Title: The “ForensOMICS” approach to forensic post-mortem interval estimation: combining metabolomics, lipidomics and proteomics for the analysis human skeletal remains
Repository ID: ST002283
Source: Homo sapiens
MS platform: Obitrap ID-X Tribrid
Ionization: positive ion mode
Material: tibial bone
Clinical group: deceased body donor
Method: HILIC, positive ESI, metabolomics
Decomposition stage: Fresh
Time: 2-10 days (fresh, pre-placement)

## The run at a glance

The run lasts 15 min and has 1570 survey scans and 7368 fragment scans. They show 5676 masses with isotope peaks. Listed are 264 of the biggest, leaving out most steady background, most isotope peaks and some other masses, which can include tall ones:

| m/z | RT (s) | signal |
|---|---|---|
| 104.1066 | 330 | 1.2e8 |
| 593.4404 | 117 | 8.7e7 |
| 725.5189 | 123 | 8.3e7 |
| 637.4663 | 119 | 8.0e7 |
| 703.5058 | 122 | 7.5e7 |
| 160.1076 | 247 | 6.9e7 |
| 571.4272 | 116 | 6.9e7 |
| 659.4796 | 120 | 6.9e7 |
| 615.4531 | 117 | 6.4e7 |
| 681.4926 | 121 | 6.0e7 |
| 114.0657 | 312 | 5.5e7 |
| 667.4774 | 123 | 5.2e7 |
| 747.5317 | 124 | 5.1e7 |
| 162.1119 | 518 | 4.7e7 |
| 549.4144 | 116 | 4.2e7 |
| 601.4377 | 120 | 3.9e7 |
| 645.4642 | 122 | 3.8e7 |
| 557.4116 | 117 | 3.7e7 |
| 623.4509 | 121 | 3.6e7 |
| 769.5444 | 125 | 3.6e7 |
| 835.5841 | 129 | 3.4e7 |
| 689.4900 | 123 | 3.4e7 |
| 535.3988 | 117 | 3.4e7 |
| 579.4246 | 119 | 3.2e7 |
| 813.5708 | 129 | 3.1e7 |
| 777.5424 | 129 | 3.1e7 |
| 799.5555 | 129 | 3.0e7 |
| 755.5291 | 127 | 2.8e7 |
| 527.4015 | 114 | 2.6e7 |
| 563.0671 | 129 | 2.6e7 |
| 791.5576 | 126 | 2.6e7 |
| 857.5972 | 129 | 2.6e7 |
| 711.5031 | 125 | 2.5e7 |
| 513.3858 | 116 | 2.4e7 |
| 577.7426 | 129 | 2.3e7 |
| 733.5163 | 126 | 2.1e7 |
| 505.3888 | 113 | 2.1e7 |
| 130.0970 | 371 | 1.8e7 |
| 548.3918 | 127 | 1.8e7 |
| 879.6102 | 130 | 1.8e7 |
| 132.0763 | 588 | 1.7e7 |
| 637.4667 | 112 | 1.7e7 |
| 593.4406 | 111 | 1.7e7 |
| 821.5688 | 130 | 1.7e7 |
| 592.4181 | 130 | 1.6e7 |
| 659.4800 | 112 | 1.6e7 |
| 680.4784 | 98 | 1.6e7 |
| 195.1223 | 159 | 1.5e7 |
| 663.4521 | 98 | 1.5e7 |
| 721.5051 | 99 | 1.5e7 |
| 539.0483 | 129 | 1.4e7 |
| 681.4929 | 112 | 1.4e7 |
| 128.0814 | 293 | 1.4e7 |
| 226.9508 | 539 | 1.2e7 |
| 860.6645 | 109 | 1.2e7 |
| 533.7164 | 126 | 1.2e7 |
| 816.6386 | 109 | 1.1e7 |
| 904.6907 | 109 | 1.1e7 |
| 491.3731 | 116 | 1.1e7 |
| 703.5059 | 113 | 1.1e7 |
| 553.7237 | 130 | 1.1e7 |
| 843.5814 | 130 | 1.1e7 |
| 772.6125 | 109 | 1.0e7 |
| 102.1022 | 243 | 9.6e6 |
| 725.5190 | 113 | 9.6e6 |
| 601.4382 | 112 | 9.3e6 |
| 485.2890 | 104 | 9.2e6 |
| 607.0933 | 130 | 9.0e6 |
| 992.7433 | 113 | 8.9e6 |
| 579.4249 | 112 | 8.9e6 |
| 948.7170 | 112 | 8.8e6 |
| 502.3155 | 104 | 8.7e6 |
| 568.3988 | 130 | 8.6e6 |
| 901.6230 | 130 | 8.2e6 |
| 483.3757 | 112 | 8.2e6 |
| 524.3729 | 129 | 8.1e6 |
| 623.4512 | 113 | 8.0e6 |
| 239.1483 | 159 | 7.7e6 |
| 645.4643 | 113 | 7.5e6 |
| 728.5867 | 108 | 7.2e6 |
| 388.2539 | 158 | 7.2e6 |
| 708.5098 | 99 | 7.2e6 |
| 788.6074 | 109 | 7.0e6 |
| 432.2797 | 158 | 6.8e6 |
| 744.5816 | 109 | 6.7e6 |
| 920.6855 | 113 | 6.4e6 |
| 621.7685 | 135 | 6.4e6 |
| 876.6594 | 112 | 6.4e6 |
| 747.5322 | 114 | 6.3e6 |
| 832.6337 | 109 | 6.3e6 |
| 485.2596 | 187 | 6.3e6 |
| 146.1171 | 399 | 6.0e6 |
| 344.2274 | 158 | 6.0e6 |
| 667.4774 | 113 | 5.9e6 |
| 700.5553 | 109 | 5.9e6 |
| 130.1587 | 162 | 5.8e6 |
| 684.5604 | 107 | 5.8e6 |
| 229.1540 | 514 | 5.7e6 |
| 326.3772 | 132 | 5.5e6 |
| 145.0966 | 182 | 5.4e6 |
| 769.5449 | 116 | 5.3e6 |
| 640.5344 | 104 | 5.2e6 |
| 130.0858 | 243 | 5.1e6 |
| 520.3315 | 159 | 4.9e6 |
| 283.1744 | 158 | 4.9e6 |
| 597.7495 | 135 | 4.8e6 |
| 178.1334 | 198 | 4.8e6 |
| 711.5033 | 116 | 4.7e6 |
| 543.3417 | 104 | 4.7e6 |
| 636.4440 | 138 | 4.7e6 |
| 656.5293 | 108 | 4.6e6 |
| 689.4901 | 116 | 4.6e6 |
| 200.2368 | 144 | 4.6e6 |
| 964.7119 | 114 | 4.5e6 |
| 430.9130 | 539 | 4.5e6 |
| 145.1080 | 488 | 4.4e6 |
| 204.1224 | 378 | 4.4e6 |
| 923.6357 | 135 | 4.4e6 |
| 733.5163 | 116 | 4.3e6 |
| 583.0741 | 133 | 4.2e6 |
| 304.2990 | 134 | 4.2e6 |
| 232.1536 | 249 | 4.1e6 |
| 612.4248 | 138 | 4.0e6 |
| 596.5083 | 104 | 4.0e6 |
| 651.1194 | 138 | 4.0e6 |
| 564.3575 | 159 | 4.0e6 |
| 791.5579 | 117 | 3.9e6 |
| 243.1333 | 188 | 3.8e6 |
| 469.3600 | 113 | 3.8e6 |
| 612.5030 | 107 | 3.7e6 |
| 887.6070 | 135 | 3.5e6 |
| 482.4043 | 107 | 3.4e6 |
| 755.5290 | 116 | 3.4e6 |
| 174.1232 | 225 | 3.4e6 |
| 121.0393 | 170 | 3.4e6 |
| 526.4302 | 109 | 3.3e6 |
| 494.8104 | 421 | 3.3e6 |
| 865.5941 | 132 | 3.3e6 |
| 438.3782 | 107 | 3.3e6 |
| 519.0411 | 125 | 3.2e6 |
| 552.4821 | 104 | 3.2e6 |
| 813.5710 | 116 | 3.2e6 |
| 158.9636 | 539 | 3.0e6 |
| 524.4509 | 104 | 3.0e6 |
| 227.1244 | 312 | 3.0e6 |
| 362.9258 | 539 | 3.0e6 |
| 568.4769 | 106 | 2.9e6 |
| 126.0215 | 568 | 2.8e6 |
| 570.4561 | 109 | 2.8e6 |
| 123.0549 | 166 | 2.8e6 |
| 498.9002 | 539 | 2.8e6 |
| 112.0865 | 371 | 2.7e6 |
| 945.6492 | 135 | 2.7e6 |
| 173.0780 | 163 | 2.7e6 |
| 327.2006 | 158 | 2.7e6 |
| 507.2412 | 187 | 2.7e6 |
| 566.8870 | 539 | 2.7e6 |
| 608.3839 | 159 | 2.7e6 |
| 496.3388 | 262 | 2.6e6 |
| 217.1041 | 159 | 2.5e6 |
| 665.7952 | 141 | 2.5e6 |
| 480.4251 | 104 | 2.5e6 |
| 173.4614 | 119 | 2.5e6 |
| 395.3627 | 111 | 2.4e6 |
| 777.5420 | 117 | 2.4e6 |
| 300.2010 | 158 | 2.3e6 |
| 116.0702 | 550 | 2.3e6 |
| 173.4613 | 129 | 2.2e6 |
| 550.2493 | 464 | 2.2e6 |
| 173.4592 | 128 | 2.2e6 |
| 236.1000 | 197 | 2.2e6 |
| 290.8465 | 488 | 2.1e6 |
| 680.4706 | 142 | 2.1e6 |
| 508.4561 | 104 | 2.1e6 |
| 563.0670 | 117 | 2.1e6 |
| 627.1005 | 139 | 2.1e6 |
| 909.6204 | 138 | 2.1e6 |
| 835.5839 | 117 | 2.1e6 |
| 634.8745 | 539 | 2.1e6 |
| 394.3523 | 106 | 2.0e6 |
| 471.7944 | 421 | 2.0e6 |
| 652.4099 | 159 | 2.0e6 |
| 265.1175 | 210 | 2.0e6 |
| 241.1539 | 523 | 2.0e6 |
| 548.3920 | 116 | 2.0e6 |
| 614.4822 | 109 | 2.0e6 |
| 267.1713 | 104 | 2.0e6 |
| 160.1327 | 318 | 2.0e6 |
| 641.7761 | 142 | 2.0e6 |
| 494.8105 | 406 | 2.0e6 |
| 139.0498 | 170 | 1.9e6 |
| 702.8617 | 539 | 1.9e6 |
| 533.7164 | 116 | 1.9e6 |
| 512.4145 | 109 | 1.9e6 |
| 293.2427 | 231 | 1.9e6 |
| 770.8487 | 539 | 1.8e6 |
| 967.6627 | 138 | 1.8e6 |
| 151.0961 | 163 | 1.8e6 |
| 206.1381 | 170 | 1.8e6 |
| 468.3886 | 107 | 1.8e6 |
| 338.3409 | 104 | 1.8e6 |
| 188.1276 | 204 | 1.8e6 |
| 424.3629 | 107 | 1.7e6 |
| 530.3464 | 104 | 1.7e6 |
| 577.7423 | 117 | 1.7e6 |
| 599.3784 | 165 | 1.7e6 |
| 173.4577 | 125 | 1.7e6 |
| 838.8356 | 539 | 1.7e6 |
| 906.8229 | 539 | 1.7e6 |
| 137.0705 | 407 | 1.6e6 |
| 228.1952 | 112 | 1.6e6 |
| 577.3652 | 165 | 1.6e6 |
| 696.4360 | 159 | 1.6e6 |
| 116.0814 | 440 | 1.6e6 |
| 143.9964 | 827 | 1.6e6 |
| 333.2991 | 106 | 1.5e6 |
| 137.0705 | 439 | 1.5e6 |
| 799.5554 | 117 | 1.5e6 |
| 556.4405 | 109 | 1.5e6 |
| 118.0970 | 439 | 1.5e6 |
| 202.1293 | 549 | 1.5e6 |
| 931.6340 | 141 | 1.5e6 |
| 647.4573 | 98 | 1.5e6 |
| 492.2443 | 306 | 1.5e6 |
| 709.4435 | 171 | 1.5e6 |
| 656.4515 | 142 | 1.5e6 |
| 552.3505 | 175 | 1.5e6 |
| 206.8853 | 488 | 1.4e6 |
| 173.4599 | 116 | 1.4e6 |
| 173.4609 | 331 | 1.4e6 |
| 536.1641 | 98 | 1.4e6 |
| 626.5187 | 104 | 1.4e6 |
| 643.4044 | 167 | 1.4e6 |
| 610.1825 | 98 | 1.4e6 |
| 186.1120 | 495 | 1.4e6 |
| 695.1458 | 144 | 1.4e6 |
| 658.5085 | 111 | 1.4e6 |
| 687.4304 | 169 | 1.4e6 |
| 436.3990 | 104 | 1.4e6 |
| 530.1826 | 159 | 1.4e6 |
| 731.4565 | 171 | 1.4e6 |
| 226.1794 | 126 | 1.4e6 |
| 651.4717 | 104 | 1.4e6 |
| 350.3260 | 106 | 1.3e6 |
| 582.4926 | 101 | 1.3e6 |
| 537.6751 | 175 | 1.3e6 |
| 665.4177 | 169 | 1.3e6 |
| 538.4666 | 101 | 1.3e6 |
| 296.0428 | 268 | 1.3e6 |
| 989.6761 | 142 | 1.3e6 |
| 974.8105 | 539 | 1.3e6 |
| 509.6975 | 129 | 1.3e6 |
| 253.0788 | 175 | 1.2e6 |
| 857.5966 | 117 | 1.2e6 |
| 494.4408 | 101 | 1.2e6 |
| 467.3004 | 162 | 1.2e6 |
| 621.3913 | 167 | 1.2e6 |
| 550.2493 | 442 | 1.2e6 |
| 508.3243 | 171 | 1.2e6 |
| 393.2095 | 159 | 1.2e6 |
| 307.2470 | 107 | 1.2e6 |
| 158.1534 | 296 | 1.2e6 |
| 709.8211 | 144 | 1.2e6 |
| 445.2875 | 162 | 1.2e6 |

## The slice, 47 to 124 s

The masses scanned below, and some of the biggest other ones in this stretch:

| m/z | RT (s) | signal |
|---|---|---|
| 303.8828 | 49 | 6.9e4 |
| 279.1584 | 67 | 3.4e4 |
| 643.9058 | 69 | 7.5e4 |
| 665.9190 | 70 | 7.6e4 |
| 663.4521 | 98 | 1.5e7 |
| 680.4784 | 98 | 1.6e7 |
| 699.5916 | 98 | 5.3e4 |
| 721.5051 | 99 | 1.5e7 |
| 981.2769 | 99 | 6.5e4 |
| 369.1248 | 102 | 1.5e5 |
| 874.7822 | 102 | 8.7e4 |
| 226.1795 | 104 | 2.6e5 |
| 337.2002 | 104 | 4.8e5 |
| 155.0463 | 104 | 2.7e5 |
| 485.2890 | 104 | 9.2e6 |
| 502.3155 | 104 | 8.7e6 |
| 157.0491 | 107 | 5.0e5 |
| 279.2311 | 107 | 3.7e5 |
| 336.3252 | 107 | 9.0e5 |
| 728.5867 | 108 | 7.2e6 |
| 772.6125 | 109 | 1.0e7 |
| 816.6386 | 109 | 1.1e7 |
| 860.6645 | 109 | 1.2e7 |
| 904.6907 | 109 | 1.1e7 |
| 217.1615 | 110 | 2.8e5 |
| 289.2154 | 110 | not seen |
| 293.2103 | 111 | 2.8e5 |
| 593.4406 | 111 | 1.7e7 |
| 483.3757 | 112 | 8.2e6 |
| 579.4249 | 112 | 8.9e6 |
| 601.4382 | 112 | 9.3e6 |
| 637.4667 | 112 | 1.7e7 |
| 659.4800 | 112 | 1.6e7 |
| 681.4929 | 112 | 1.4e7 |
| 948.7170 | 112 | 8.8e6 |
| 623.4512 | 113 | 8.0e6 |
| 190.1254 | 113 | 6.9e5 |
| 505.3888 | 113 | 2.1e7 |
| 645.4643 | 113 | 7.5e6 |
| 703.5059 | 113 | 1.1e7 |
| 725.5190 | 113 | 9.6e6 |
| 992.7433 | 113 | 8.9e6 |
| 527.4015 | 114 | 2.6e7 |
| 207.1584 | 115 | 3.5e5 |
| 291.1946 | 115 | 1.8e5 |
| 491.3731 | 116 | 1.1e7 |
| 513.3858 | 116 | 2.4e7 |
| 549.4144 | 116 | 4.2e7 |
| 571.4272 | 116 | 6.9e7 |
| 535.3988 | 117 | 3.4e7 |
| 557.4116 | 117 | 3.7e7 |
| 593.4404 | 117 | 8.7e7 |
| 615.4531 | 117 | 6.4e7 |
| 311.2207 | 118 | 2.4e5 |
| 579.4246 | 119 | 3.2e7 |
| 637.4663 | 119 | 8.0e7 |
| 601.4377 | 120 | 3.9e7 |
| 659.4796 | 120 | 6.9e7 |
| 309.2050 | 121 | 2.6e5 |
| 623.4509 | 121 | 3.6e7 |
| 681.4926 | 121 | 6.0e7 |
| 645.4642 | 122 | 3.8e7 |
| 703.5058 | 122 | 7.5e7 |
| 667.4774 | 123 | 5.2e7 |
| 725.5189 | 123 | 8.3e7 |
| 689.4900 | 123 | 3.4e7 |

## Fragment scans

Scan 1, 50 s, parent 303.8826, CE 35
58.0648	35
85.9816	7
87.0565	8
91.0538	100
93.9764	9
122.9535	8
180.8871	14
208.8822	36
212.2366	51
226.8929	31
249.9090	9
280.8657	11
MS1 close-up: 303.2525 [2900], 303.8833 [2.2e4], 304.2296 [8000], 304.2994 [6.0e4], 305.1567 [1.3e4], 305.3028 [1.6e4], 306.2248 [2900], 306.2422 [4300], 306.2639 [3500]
No formula scored well. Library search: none. The spectrum may be mixed.

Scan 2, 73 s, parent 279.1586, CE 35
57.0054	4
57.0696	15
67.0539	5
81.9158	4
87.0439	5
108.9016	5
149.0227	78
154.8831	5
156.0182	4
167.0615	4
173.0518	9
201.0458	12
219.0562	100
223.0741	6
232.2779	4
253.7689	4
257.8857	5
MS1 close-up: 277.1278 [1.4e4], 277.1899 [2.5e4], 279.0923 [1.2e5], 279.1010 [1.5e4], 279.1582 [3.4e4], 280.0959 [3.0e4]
The ion is C16H23O4+. The spectrum may be mixed.

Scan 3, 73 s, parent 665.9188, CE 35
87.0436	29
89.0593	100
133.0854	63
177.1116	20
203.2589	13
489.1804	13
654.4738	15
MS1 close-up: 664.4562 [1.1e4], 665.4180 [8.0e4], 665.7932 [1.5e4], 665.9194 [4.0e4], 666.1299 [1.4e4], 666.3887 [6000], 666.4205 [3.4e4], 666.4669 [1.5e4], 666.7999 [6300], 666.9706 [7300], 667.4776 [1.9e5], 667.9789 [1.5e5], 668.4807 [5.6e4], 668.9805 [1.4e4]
No formula scored well. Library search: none. The spectrum may be mixed.

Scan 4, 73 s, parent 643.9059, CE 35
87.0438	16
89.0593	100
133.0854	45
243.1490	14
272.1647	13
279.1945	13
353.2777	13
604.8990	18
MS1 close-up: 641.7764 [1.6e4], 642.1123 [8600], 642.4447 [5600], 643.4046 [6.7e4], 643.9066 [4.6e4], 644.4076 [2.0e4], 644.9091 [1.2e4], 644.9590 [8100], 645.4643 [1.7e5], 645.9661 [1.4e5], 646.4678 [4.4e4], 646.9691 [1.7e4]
No formula scored well. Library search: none. The spectrum may be mixed.

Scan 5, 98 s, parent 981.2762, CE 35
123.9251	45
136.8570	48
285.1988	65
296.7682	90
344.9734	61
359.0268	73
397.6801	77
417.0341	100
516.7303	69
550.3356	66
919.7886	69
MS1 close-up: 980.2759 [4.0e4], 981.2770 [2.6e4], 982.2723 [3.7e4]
Likely siloxane background ion. This scan alone may not settle the call. Estimated probability 0.93.

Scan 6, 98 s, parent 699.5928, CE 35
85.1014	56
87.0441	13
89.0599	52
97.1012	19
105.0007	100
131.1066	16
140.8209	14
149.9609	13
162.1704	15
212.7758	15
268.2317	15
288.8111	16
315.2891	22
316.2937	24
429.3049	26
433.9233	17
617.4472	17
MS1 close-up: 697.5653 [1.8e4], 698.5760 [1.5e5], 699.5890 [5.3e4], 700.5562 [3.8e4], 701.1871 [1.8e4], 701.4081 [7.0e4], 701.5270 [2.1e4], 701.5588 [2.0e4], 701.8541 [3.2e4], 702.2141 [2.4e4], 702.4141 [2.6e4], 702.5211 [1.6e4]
No formula scored well. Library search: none.

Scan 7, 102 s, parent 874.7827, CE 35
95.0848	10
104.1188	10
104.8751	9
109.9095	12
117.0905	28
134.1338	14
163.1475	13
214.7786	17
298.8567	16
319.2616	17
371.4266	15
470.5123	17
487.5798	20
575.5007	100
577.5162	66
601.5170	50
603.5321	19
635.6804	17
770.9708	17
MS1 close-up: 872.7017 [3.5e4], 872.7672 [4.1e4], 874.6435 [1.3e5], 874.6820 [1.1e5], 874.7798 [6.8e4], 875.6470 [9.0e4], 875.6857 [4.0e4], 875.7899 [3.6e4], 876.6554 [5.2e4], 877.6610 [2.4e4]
Ion C55H104NO6+, likely [M+NH4]+ of C55H100O6; structure open. Estimated probability 1.00. Likely class: Glycerolipids.
Peak formulas, by exact mass: 95.0848: C7H11+; 117.0905: C6H13O2+; 163.1475: C12H19+; 319.2616: C21H35O2+; 575.5007: C37H67O4+; 577.5162: C37H69O4+; 601.5170: C39H69O4+; 603.5321: C39H71O4+

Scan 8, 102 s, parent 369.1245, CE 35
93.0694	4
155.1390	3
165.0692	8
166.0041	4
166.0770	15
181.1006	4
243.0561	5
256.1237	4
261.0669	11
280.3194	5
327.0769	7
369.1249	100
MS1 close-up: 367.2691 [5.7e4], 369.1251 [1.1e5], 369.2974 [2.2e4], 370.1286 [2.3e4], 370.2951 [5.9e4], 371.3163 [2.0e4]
Ion C21H22O4P+, likely [M+H]+ of C21H21O4P; structure open. Estimated probability 0.94. Likely class: Organic phosphoric acids and derivatives.
Peak formulas, by exact mass: 93.0694: C7H9+; 165.0692: C13H9+; 166.0770: C13H10+•; 181.1006: C14H13+; 256.1237: C20H16+•; 261.0669: C14H14O3P+; 327.0769: C18H16O4P+; 369.1249: C21H22O4P+ (precursor)

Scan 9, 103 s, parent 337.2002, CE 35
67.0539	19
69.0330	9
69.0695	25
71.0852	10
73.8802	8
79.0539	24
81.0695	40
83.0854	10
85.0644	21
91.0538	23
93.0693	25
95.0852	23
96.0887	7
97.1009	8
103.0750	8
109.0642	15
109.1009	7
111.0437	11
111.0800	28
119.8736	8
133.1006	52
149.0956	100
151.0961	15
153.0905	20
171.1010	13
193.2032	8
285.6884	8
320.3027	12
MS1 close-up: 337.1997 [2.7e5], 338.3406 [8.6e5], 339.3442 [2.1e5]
Ion C19H29O5+, likely [M+H]+ of C19H28O5; structure open. Estimated probability 0.94.
Peak formulas, by exact mass: 67.0539: C5H7+; 69.0330: C4H5O+; 69.0695: C5H9+; 71.0852: C5H11+; 79.0539: C6H7+; 81.0695: C6H9+; 83.0854: C6H11+; 85.0644: C5H9O+; 91.0538: C7H7+; 93.0693: C7H9+; 95.0852: C7H11+; 97.1009: C7H13+; 103.0750: C5H11O2+; 109.0642: C7H9O+; 109.1009: C8H13+; 111.0437: C6H7O2+; 111.0800: C7H11O+; 133.1006: C10H13+; 149.0956: C10H13O+; 151.0961: C6H15O4+; 153.0905: C9H13O2+; 171.1010: C9H15O3+
Possible structures for C19H28O5 [M+H]+ (probability): COC(=O)CC1CCC2(CC1)OOC1(O2)C2CC3CC(C2)CC1C3 0.11; none of these 0.89

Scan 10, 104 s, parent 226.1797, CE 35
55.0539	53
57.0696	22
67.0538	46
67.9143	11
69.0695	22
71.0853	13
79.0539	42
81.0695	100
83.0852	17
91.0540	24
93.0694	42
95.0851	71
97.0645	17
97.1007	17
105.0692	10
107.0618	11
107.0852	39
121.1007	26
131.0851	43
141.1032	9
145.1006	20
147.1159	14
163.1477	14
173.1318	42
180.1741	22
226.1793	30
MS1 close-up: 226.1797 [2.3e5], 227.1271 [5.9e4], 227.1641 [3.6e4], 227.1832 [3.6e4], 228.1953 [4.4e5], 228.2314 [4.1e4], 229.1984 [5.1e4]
The ion is C13H24NO2+. Estimated probability 1.00.
Peak formulas, by exact mass: 55.0539: C4H7+; 57.0696: C4H9+; 67.0538: C5H7+; 69.0695: C5H9+; 71.0853: C5H11+; 79.0539: C6H7+; 81.0695: C6H9+; 83.0852: C6H11+; 91.0540: C7H7+; 93.0694: C7H9+; 95.0851: C7H11+; 97.0645: C6H9O+; 97.1007: C7H13+; 105.0692: C8H9+; 107.0852: C8H11+; 121.1007: C9H13+; 131.0851: C10H11+; 145.1006: C11H13+; 147.1159: C11H15+; 163.1477: C12H19+; 173.1318: C13H17+; 180.1741: C12H22N+; 226.1793: C13H24NO2+ (precursor)

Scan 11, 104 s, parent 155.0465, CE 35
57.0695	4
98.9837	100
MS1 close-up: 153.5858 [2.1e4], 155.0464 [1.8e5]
The ion is C4H12O4P+. Estimated probability 0.99.
Peak formulas, by exact mass: 98.9837: H4O4P+
Possible structures for C4H11O4P [M+H]+ (probability): butyl dihydrogen phosphate, CCCCOP(=O)(O)O 0.08; Diethyl hydrogen phosphate, CCOP(=O)(O)OCC 0.05; 2-methylpropyl dihydrogen phosphate, CC(C)COP(=O)(O)O 0.05; butan-2-yl dihydrogen phosphate, CCC(C)OP(=O)(O)O 0.03; none of these 0.79

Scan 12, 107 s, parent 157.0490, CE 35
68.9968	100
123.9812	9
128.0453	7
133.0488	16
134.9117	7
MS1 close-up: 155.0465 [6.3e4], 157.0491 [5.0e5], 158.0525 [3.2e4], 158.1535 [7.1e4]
The ion is C7H9O4+. Estimated probability 0.93.
Peak formulas, by exact mass: 68.9968: C3HO2+

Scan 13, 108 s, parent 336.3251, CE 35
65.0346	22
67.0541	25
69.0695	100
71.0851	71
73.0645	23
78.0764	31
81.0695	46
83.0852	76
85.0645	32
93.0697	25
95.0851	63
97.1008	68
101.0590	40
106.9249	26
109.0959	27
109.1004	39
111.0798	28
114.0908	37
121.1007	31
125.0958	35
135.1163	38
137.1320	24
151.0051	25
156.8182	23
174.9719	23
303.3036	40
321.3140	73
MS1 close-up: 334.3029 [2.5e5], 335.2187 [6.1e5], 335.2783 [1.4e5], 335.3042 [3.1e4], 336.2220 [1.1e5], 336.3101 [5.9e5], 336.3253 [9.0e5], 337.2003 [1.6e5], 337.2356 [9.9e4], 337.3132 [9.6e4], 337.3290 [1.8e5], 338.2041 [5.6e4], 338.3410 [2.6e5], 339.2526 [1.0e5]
The ion is C22H42NO+. Estimated probability 0.98.
Peak formulas, by exact mass: 67.0541: C5H7+; 69.0695: C5H9+; 71.0851: C5H11+; 73.0645: C4H9O+; 81.0695: C6H9+; 83.0852: C6H11+; 85.0645: C5H9O+; 93.0697: C7H9+; 95.0851: C7H11+; 97.1008: C7H13+; 109.1004: C8H13+; 111.0798: C7H11O+; 114.0908: C6H12NO+; 121.1007: C9H13+; 125.0958: C8H13O+; 135.1163: C10H15+; 137.1320: C10H17+

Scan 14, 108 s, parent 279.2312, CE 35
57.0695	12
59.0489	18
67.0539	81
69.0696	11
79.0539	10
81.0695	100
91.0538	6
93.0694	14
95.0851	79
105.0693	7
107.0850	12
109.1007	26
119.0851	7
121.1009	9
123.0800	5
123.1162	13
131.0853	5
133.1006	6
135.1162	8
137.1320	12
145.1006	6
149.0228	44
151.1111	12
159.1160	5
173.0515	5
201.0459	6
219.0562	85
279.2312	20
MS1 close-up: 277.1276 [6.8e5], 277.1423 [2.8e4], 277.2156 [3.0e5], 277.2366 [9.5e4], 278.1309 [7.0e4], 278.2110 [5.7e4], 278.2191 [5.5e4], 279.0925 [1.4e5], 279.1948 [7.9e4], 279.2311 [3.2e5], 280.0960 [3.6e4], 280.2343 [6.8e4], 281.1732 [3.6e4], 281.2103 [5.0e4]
The ion is C18H31O2+. Estimated probability 1.00.
Peak formulas, by exact mass: 57.0695: C4H9+; 59.0489: C3H7O+; 67.0539: C5H7+; 69.0696: C5H9+; 79.0539: C6H7+; 81.0695: C6H9+; 91.0538: C7H7+; 93.0694: C7H9+; 95.0851: C7H11+; 105.0693: C8H9+; 107.0850: C8H11+; 109.1007: C8H13+; 119.0851: C9H11+; 121.1009: C9H13+; 123.0800: C8H11O+; 123.1162: C9H15+; 131.0853: C10H11+; 133.1006: C10H13+; 135.1162: C10H15+; 137.1320: C10H17+; 145.1006: C11H13+; 151.1111: C10H15O+; 279.2312: C18H31O2+ (precursor)

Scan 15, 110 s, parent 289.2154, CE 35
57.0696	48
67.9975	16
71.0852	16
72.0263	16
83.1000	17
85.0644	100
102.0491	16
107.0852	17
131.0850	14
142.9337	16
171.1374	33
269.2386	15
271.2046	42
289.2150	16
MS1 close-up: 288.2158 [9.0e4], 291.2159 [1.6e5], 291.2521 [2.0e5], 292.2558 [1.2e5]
The ion is C19H29O2+. Estimated probability 0.98.
Peak formulas, by exact mass: 57.0696: C4H9+; 71.0852: C5H11+; 85.0644: C5H9O+; 107.0852: C8H11+; 131.0850: C10H11+; 171.1374: C10H19O2+; 271.2046: C19H27O+; 289.2150: C19H29O2+ (precursor)

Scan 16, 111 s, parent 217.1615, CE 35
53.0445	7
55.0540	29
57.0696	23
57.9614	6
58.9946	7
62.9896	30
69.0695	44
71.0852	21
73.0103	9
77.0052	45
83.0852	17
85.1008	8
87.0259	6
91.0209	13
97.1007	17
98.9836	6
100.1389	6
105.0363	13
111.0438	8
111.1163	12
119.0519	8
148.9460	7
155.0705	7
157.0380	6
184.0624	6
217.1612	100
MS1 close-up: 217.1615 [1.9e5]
Ion C12H25OS+, likely [M+H]+ of C12H24OS; structure open. Estimated probability 0.91.
Peak formulas, by exact mass: 55.0540: C4H7+; 57.0696: C4H9+; 58.9946: C2H3S+; 62.9896: CH3OS+; 69.0695: C5H9+; 71.0852: C5H11+; 73.0103: C3H5S+; 77.0052: C2H5OS+; 83.0852: C6H11+; 85.1008: C6H13+; 87.0259: C4H7S+; 91.0209: C3H7OS+; 97.1007: C7H13+; 105.0363: C4H9OS+; 111.1163: C8H15+; 119.0519: C5H11OS+; 217.1612: C12H25OS+ (precursor)
Possible structures for C12H24OS [M+H]+ (probability): CCCCCCCCCCCC=S=O (in silico) 0.10; none of these 0.90

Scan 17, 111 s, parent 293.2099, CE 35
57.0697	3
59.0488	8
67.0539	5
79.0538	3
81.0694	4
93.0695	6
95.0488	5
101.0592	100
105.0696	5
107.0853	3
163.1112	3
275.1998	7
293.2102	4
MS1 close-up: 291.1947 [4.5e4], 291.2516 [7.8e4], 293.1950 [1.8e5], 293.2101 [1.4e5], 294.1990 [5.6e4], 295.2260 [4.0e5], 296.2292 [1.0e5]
The ion is C18H29O3+. Estimated probability 1.00.
Peak formulas, by exact mass: 59.0488: C3H7O+; 67.0539: C5H7+; 93.0695: C7H9+; 95.0488: C6H7O+; 101.0592: C5H9O2+; 105.0696: C8H9+; 275.1998: C18H27O2+; 293.2102: C18H29O3+ (precursor)

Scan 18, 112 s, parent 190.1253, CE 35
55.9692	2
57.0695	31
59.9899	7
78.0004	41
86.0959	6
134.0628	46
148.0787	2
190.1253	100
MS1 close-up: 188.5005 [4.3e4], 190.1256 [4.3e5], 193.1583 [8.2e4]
Ion C9H20NOS+, likely [M+H]+ of C9H19NOS; structure open. Estimated probability 0.87.
Peak formulas, by exact mass: 57.0695: C4H9+; 59.9899: CH2NS+; 78.0004: CH4NOS+; 86.0959: C5H12N+; 134.0628: C5H12NOS+; 148.0787: C6H14NOS+; 190.1253: C9H20NOS+ (precursor)

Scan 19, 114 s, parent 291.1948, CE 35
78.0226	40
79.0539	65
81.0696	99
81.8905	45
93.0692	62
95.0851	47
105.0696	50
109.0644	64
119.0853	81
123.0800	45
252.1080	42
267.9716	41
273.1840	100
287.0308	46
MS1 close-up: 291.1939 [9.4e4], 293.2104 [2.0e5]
The ion is C18H27O3+. Estimated probability 1.00.
Peak formulas, by exact mass: 79.0539: C6H7+; 81.0696: C6H9+; 93.0692: C7H9+; 95.0851: C7H11+; 105.0696: C8H9+; 109.0644: C7H9O+; 119.0853: C9H11+; 123.0800: C8H11O+; 273.1840: C18H25O2+

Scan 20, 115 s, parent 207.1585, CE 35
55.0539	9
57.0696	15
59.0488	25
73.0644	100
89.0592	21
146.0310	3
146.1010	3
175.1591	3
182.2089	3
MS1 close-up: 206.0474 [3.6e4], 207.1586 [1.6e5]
Ion C10H23O4+, likely [M+H]+ of C10H22O4; structure open. Estimated probability 0.98.
Peak formulas, by exact mass: 55.0539: C4H7+; 57.0696: C4H9+; 59.0488: C3H7O+; 73.0644: C4H9O+; 89.0592: C4H9O2+
Possible structures for C10H22O4 [M+H]+ (probability): COCC(C)OCC(C)OCC(C)O 0.23; 3-[3-(3-methoxypropoxy)propoxy]propan-1-ol, COCCCOCCCOCCCO 0.05; 1-[1-(2-methoxypropoxy)propan-2-yloxy]propan-2-ol, COC(C)COCC(C)OCC(C)O 0.03; none of these 0.69

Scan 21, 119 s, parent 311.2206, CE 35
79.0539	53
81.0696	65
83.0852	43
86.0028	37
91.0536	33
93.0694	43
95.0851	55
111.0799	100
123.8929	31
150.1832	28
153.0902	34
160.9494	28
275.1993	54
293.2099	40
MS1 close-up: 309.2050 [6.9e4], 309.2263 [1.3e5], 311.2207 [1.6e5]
The ion is C18H31O4+. Estimated probability 0.99.
Peak formulas, by exact mass: 79.0539: C6H7+; 81.0696: C6H9+; 83.0852: C6H11+; 91.0536: C7H7+; 93.0694: C7H9+; 95.0851: C7H11+; 111.0799: C7H11O+; 153.0902: C9H13O2+; 275.1993: C18H27O2+; 293.2099: C18H29O3+

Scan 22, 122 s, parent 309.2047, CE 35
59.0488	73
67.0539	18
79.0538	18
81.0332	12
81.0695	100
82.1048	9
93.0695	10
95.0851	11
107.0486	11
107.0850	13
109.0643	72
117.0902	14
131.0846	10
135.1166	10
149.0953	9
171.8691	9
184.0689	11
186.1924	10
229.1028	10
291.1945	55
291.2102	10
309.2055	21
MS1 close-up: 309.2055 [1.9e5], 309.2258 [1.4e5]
The ion is C18H29O4+. Estimated probability 1.00.
Peak formulas, by exact mass: 59.0488: C3H7O+; 67.0539: C5H7+; 79.0538: C6H7+; 81.0332: C5H5O+; 81.0695: C6H9+; 93.0695: C7H9+; 95.0851: C7H11+; 107.0486: C7H7O+; 107.0850: C8H11+; 109.0643: C7H9O+; 117.0902: C6H13O2+; 131.0846: C10H11+; 135.1166: C10H15+; 149.0953: C10H13O+; 291.1945: C18H27O3+; 309.2055: C18H29O4+ (precursor)

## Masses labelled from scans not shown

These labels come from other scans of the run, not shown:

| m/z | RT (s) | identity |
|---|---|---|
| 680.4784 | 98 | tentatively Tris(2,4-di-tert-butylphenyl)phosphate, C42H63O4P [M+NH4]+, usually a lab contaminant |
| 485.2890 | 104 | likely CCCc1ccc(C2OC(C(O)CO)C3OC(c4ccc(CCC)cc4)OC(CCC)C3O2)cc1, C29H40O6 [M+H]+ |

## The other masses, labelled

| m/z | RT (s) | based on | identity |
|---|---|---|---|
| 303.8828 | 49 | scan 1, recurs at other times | not assigned (perhaps background, or a peak's tail) |
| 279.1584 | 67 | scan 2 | probably C16H23O4+ (the spectrum may be mixed) |
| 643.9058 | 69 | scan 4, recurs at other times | not assigned (perhaps background, or a peak's tail) |
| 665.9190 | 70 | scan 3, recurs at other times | not assigned (perhaps background, or a peak's tail) |
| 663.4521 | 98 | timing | probably [M+H]+ of the molecule that gives 680.4784 (tentatively Tris(2,4-di-tert-butylphenyl)phosphate), usually a lab contaminant |
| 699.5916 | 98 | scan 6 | not assigned |
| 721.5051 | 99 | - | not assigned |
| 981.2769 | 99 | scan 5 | probably a siloxane background ion |
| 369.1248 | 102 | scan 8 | probably C21H21O4P [M+H]+ |
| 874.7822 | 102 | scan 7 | probably C55H100O6 [M+NH4]+ |
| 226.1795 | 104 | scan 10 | C13H24NO2+ |
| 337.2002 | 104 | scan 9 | probably C19H28O5 [M+H]+ |
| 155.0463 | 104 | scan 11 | C4H12O4P+ |
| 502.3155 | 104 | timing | probably [M+NH4]+ of the molecule that gives 485.2890 (C29H40O6) |
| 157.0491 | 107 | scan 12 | C7H9O4+ |
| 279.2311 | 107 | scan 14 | C18H31O2+ |
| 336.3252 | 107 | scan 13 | C22H42NO+ |
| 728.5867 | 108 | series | probably a PEG-type polymer or detergent, in a series 44.026 Da apart in neutral mass |
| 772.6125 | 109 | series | probably a PEG-type polymer or detergent, in a series 44.026 Da apart in neutral mass |
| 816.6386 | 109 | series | probably a PEG-type polymer or detergent, in a series 44.026 Da apart in neutral mass |
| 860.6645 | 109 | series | probably a PEG-type polymer or detergent, in a series 44.026 Da apart in neutral mass |
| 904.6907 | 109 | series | probably a PEG-type polymer or detergent, in a series 44.026 Da apart in neutral mass |
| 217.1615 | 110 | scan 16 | probably C12H24OS [M+H]+ |
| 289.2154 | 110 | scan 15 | C19H29O2+ (not in the survey scan, so doubtful) |
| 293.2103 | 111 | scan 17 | C18H29O3+ |
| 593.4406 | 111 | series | probably a PEG-type polymer or detergent, in a series 44.026 Da apart in neutral mass |
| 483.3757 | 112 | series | probably a PEG-type polymer or detergent, in a series 44.026 Da apart in neutral mass |
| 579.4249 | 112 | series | probably a PEG-type polymer or detergent, in a series 44.026 Da apart in neutral mass |
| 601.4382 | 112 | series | probably a PEG-type polymer or detergent, in a series 44.026 Da apart in neutral mass |
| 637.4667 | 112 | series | probably a PEG-type polymer or detergent, in a series 44.026 Da apart in neutral mass |
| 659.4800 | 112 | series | probably a PEG-type polymer or detergent, in a series 44.026 Da apart in neutral mass |
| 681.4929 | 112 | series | probably a PEG-type polymer or detergent, in a series 44.026 Da apart in neutral mass |
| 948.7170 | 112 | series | probably a PEG-type polymer or detergent, in a series 44.026 Da apart in neutral mass |
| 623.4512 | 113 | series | probably a PEG-type polymer or detergent, in a series 44.026 Da apart in neutral mass |
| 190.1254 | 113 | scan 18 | probably C9H19NOS [M+H]+ |
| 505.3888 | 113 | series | probably a PEG-type polymer or detergent, in a series 44.026 Da apart in neutral mass |
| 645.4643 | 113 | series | probably a PEG-type polymer or detergent, in a series 44.026 Da apart in neutral mass |
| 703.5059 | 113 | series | probably a PEG-type polymer or detergent, in a series 44.026 Da apart in neutral mass |
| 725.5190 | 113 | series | probably a PEG-type polymer or detergent, in a series 44.026 Da apart in neutral mass |
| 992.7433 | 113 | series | probably a PEG-type polymer or detergent, in a series 44.026 Da apart in neutral mass |
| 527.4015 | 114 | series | probably a PEG-type polymer or detergent, in a series 44.026 Da apart in neutral mass |
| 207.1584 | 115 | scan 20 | probably C10H22O4 [M+H]+ |
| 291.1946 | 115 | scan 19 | C18H27O3+ |
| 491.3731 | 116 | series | probably a PEG-type polymer or detergent, in a series 44.026 Da apart in neutral mass |
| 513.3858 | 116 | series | probably a PEG-type polymer or detergent, in a series 44.026 Da apart in neutral mass |
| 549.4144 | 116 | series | probably a PEG-type polymer or detergent, in a series 44.026 Da apart in neutral mass |
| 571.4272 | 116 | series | probably a PEG-type polymer or detergent, in a series 44.026 Da apart in neutral mass |
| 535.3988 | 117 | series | probably a PEG-type polymer or detergent, in a series 44.026 Da apart in neutral mass |
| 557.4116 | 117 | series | probably a PEG-type polymer or detergent, in a series 44.026 Da apart in neutral mass |
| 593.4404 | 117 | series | probably a PEG-type polymer or detergent, in a series 44.026 Da apart in neutral mass |
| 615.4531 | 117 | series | probably a PEG-type polymer or detergent, in a series 44.026 Da apart in neutral mass |
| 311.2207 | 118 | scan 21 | C18H31O4+ |
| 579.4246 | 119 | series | probably a PEG-type polymer or detergent, in a series 44.026 Da apart in neutral mass |
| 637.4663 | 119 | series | probably a PEG-type polymer or detergent, in a series 44.026 Da apart in neutral mass |
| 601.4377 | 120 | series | probably a PEG-type polymer or detergent, in a series 44.026 Da apart in neutral mass |
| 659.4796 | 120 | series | probably a PEG-type polymer or detergent, in a series 44.026 Da apart in neutral mass |
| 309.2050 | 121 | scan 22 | C18H29O4+ |
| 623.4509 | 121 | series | probably a PEG-type polymer or detergent, in a series 44.026 Da apart in neutral mass |
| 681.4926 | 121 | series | probably a PEG-type polymer or detergent, in a series 44.026 Da apart in neutral mass |
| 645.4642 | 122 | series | probably a PEG-type polymer or detergent, in a series 44.026 Da apart in neutral mass |
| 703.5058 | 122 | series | probably a PEG-type polymer or detergent, in a series 44.026 Da apart in neutral mass |
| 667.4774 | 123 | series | probably a PEG-type polymer or detergent, in a series 44.026 Da apart in neutral mass |
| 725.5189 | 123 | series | probably a PEG-type polymer or detergent, in a series 44.026 Da apart in neutral mass |
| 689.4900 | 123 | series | probably a PEG-type polymer or detergent, in a series 44.026 Da apart in neutral mass |

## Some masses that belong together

- At 98 s, 2 masses probably come from one molecule, tentatively Tris(2,4-di-tert-butylphenyl)phosphate (C42H63O4P), usually a lab contaminant: 680.4784 [M+NH4]+ and 663.4521 [M+H]+.
- At 104 s, 2 masses probably come from one molecule, likely CCCc1ccc(C2OC(C(O)CO)C3OC(c4ccc(CCC)cc4)OC(CCC)C3O2)cc1 (C29H40O6): 485.2890 [M+H]+ and 502.3155 [M+NH4]+.